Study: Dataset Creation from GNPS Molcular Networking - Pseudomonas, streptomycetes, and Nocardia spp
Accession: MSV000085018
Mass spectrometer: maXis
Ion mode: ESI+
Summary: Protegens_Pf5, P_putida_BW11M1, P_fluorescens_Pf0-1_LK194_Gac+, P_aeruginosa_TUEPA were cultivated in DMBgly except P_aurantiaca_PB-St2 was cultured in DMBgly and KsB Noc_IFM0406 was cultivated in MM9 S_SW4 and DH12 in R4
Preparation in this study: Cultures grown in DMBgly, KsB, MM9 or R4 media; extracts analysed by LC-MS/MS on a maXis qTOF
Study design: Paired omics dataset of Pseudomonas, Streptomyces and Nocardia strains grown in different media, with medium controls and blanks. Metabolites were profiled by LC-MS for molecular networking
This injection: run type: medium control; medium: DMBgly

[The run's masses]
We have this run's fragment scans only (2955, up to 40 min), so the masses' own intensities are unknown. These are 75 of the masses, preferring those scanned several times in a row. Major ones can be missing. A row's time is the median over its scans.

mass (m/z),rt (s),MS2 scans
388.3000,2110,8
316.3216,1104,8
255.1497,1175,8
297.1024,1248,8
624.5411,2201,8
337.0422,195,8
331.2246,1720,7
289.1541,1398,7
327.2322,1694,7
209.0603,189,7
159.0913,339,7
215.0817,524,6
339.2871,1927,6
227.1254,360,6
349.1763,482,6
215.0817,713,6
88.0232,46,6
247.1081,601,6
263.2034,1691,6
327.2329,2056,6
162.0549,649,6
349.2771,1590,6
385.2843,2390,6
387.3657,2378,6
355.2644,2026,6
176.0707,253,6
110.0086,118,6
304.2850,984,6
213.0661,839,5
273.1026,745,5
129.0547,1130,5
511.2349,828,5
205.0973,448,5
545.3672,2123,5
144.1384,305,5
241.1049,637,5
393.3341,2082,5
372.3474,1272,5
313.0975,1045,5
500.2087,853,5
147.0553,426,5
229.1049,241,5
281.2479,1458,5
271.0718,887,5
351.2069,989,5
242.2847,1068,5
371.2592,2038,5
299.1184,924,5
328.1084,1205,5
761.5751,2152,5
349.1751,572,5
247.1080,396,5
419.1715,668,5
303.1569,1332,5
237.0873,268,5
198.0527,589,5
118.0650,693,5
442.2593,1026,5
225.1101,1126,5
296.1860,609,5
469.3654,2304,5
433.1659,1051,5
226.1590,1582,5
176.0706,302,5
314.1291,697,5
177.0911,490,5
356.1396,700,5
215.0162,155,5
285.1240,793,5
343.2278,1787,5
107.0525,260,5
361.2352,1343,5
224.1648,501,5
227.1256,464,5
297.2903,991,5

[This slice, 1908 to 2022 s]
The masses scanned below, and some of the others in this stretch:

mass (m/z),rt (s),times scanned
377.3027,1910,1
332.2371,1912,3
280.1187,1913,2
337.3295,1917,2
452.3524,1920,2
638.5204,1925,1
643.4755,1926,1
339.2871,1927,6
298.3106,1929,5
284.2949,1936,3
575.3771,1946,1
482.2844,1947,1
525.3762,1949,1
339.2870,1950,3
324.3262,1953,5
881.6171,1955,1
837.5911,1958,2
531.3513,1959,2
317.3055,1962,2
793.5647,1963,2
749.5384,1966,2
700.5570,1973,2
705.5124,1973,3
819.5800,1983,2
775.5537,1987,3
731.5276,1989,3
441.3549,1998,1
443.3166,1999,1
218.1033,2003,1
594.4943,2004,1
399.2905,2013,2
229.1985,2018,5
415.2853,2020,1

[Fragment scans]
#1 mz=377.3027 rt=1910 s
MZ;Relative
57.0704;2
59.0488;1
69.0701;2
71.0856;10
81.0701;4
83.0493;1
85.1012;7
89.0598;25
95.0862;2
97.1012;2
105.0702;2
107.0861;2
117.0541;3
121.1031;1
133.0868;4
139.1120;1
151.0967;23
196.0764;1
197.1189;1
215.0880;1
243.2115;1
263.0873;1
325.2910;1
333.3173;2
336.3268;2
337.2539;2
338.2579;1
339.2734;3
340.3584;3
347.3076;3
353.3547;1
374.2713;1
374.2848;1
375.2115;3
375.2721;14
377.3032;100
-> Small ions: 133.0868 C6H13O3+, 107.0861 C8H11+, 105.0702 C8H9+, 97.1012 C7H13+, 95.0862 C7H11+, 89.0598 C4H9O2+, 85.1012 C6H13+, 81.0701 C6H9+, 71.0856 C5H11+, 69.0701 C5H9+, 59.0488 C3H7O+, 57.0704 C4H9+. Often a marker: 133.0868 (polyethylene glycol unit), 89.0598 (polyethylene glycol unit); isomers are possible.

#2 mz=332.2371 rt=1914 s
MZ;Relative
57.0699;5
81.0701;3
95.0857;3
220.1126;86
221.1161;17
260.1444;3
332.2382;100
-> Ion C24H30N+, likely [M+H]+ of C24H29N; structure open.
Fragment ions: 332.2382 C24H30N+ (precursor); 220.1126 C16H14N+; 57.0699 C4H9+
Possible structures for C24H29N [M+H]+ (probability): N-[4-(2,4,4-trimethylpentan-2-yl)phenyl]naphthalen-1-amine, CC(C)(C)CC(C)(C)c1ccc(Nc2cccc3ccccc23)cc1 (18%); something else (82%)

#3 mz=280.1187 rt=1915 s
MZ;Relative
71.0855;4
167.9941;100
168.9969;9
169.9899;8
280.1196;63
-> Ion C15H22NS2+, likely [M+H]+ of C15H21NS2; structure open.
Fragment ions: 280.1196 C15H22NS2+ (precursor); 167.9941 C7H6NS2+; 71.0855 C5H11+
Possible structures for C15H21NS2 [M+H]+ (probability): CCCCCCC(C)Sc1nc2ccccc2s1 (in silico) (6%); 2-octylsulfanyl-1,3-benzothiazole, CCCCCCCCSc1nc2ccccc2s1 (in silico) (6%); 2-(2-ethylhexylsulfanyl)-1,3-benzothiazole, CCCCC(CC)CSc1nc2ccccc2s1 (4%); something else (84%)

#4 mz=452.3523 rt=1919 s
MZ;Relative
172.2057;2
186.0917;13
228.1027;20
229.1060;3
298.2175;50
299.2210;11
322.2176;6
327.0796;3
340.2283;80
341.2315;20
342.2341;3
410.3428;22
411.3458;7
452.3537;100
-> Tentative composition C30H46NO2+. Class: Benzene and substituted derivatives.
Fragment ions: 452.3537 C30H46NO2+ (precursor); 410.3428 C28H44NO+ loss of C2H2O; 340.2283 C22H30NO2+; 322.2176 C22H28NO+; 298.2175 C20H28NO+; 228.1027 C14H14NO2+; 186.0917 C12H12NO+

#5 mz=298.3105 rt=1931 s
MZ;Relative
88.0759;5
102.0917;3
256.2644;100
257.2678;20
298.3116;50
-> Ion C19H40NO+, likely [M+H]+ of C19H39NO; structure open. Class: Fatty Acyls.
Fragment ions: 298.3116 C19H40NO+ (precursor); 256.2644 C16H34NO+ loss of C3H6; 88.0759 C4H10NO+
Possible structures for C19H39NO [M+H]+ (probability): Hexadecanoic acid propylamide, CCCCCCCCCCCCCCCC(=O)NCCC (15%); Palmitoylisopropylamide, CCCCCCCCCCCCCCCC(=O)NC(C)C (9%); something else (76%)

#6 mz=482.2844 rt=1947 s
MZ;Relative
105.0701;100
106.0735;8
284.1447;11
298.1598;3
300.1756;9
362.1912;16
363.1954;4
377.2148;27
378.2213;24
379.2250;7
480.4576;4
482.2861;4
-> [M+H]+ of C36H35N; a weak lead is N,4-bis(1-phenylethyl)-N-[4-(1-phenylethyl)phenyl]aniline, CC(c1ccccc1)c1ccc(N(c2ccc(C(C)c3ccccc3)cc2)C(C)c2ccccc2)cc1 or something close to it.
Fragment ions: 482.2861 C36H36N+ (precursor); 378.2213 C28H28N+; 377.2148 C28H27N+•; 362.1912 C27H24N+; 300.1756 C22H22N+; 284.1447 C21H18N+; 105.0701 C8H9+
Possible structures for C36H35N [M+H]+ (probability): N,4-bis(1-phenylethyl)-N-[4-(1-phenylethyl)phenyl]aniline, CC(c1ccccc1)c1ccc(N(c2ccc(C(C)c3ccccc3)cc2)C(C)c2ccccc2)cc1 (34%); something else (66%)

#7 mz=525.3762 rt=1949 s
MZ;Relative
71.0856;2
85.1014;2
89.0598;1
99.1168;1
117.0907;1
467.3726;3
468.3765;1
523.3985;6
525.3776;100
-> Small ions: 99.1168 C7H15+, 89.0598 C4H9O2+, 85.1014 C6H13+, 71.0856 C5H11+. Often a marker: 89.0598 (polyethylene glycol unit); isomers are possible.

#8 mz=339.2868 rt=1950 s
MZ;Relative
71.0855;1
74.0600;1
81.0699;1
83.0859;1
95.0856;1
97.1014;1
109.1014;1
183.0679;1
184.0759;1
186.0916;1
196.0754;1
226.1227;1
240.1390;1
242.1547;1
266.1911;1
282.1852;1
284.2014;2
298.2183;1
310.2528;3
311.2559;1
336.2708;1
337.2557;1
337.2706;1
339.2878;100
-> Small ions: 109.1014 C8H13+, 97.1014 C7H13+, 95.0856 C7H11+, 83.0859 C6H11+, 81.0699 C6H9+, 74.0600 C3H8NO+, 71.0855 C5H11+.

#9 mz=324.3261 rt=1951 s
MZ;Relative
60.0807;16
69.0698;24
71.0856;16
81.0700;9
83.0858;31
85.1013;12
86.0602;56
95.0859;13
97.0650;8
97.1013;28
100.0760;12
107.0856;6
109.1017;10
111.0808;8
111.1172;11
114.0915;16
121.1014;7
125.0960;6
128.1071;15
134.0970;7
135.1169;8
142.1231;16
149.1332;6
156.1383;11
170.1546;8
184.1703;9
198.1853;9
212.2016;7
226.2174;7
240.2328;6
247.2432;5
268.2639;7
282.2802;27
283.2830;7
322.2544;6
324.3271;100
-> Tentatively the lipid FA 16:1 amide of isoamylamine (C21H41NO, [M+H]+).
Fragment ions: 324.3271 C21H42NO+ (precursor); 282.2802 C18H36NO+ loss of C3H6; 268.2639 C17H34NO+ loss of C4H8; 247.2432 C18H31+; 240.2328 C15H30NO+ loss of C6H12; 226.2174 C14H28NO+ loss of C7H14; 212.2016 C13H26NO+; 198.1853 C12H24NO+; 184.1703 C11H22NO+; 170.1546 C10H20NO+; 156.1383 C9H18NO+; 149.1332 C11H17+; 142.1231 C8H16NO+; 135.1169 C10H15+; 128.1071 C7H14NO+; 125.0960 C8H13O+; 121.1014 C9H13+; 114.0915 C6H12NO+; 111.1172 C8H15+; 111.0808 C7H11O+; 109.1017 C8H13+; 107.0856 C8H11+; 100.0760 C5H10NO+; 97.1013 C7H13+; 97.0650 C6H9O+; 95.0859 C7H11+; 86.0602 C4H8NO+; 85.1013 C6H13+; 83.0858 C6H11+; 81.0700 C6H9+; 71.0856 C5H11+; 69.0698 C5H9+; 60.0807 C3H10N+

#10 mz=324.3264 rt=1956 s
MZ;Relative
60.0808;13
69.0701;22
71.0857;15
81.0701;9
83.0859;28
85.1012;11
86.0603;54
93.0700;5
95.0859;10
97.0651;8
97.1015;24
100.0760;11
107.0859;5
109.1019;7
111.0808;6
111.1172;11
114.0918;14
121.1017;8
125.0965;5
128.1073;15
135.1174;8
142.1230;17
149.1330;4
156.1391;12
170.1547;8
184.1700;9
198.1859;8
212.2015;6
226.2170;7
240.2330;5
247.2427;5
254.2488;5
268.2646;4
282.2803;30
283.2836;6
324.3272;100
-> Tentatively the lipid FA 16:1 amide of isoamylamine (C21H41NO, [M+H]+).
Fragment ions: 324.3272 C21H42NO+ (precursor); 282.2803 C18H36NO+ loss of C3H6; 268.2646 C17H34NO+ loss of C4H8; 254.2488 C16H32NO+ loss of C5H10; 247.2427 C18H31+; 240.2330 C15H30NO+ loss of C6H12; 226.2170 C14H28NO+ loss of C7H14; 212.2015 C13H26NO+; 198.1859 C12H24NO+; 184.1700 C11H22NO+; 170.1547 C10H20NO+; 156.1391 C9H18NO+; 149.1330 C11H17+; 142.1230 C8H16NO+; 135.1174 C10H15+; 128.1073 C7H14NO+; 125.0965 C8H13O+; 121.1017 C9H13+; 114.0918 C6H12NO+; 111.1172 C8H15+; 111.0808 C7H11O+; 109.1019 C8H13+; 107.0859 C8H11+; 100.0760 C5H10NO+; 97.1015 C7H13+; 97.0651 C6H9O+; 95.0859 C7H11+; 93.0700 C7H9+; 86.0603 C4H8NO+; 85.1012 C6H13+; 83.0859 C6H11+; 81.0701 C6H9+; 71.0857 C5H11+; 69.0701 C5H9+; 60.0808 C3H10N+

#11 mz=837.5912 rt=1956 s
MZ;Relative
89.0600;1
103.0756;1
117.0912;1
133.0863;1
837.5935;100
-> Ion C42H86NaO14+, likely [M+Na]+ of C42H86O14; structure open. This ion alone may not settle the call.
Fragment ions: 837.5935 C42H86NaO14+ (precursor); 133.0863 C6H13O3+; 117.0912 C6H13O2+; 103.0756 C5H11O2+; 89.0600 C4H9O2+

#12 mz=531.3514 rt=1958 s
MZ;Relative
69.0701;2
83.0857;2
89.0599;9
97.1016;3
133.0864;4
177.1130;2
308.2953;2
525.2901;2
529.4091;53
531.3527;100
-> Small ions: 133.0864 C6H13O3+, 97.1016 C7H13+, 89.0599 C4H9O2+. Often a marker: 89.0599 (polyethylene glycol unit); isomers are possible.

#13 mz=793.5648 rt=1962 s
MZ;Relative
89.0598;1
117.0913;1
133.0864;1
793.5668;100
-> [M+Na]+ of C40H82O13; a weak lead is CCCCCCCCCCCCCCCCOCCOCCOCCOCCOCCOCCOCCOCCOCCOCCOCCOCCO or something close to it. This ion alone may not settle the call.
Fragment ions: 793.5668 C40H82NaO13+ (precursor); 133.0864 C6H13O3+; 117.0913 C6H13O2+; 89.0598 C4H9O2+

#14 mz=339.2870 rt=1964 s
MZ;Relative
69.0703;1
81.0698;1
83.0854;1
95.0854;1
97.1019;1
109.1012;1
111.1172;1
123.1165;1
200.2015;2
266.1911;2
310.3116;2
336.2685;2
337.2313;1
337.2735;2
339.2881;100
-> Ion formula C19H40NaO3+; adduct and structure open. This ion alone may not settle the call.

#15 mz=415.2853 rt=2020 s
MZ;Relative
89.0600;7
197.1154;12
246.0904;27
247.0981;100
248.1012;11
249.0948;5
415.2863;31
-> Tentative composition C21H44NaO4S+.
Fragment ions: 415.2863 C21H44NaO4S+ (precursor); 247.0981 C9H20NaO4S+; 197.1154 C9H18NaO3+

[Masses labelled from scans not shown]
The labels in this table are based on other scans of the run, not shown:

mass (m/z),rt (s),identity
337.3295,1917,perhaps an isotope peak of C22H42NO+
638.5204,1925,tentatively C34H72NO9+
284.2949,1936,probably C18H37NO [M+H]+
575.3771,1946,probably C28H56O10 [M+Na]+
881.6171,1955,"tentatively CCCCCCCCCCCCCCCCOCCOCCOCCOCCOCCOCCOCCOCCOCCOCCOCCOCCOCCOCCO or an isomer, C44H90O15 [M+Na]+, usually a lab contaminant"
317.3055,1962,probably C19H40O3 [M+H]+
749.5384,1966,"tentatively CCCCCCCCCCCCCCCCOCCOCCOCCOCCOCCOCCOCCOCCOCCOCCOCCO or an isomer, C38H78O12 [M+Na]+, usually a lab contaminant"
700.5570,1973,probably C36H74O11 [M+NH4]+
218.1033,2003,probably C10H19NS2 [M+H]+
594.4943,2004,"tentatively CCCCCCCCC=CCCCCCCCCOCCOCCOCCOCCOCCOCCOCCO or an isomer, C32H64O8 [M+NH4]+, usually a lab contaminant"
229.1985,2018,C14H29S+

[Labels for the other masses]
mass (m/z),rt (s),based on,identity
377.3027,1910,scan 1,unassigned
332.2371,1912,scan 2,probably C24H29N [M+H]+
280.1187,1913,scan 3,probably C15H21NS2 [M+H]+
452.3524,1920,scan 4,tentatively C30H46NO2+
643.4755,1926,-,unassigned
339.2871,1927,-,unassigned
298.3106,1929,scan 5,probably C19H39NO [M+H]+
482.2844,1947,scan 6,"tentatively N,4-bis(1-phenylethyl)-N-[4-(1-phenylethyl)phenyl]aniline or an isomer, C36H35N [M+H]+, usually a lab contaminant"
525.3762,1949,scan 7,unassigned
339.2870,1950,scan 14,probably C19H40NaO3+
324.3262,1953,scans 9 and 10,"tentatively FA 16:1 amide of isoamylamine, C21H41NO [M+H]+"
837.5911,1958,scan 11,probably C42H86O14 [M+Na]+
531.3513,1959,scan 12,unassigned
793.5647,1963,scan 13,"tentatively CCCCCCCCCCCCCCCCOCCOCCOCCOCCOCCOCCOCCOCCOCCOCCOCCOCCO or an isomer, C40H82O13 [M+Na]+, usually a lab contaminant"
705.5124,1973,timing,probably [M+Na]+ of the molecule that gives 700.5570 (C36H74O11)
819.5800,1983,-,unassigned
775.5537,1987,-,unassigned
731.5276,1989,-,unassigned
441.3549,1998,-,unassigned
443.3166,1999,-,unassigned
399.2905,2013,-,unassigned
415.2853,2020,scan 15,tentatively C21H44NaO4S+

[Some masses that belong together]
- At 1973 s, 2 masses probably come from one molecule, C36H74O11: 700.5570 [M+NH4]+ and 705.5124 [M+Na]+.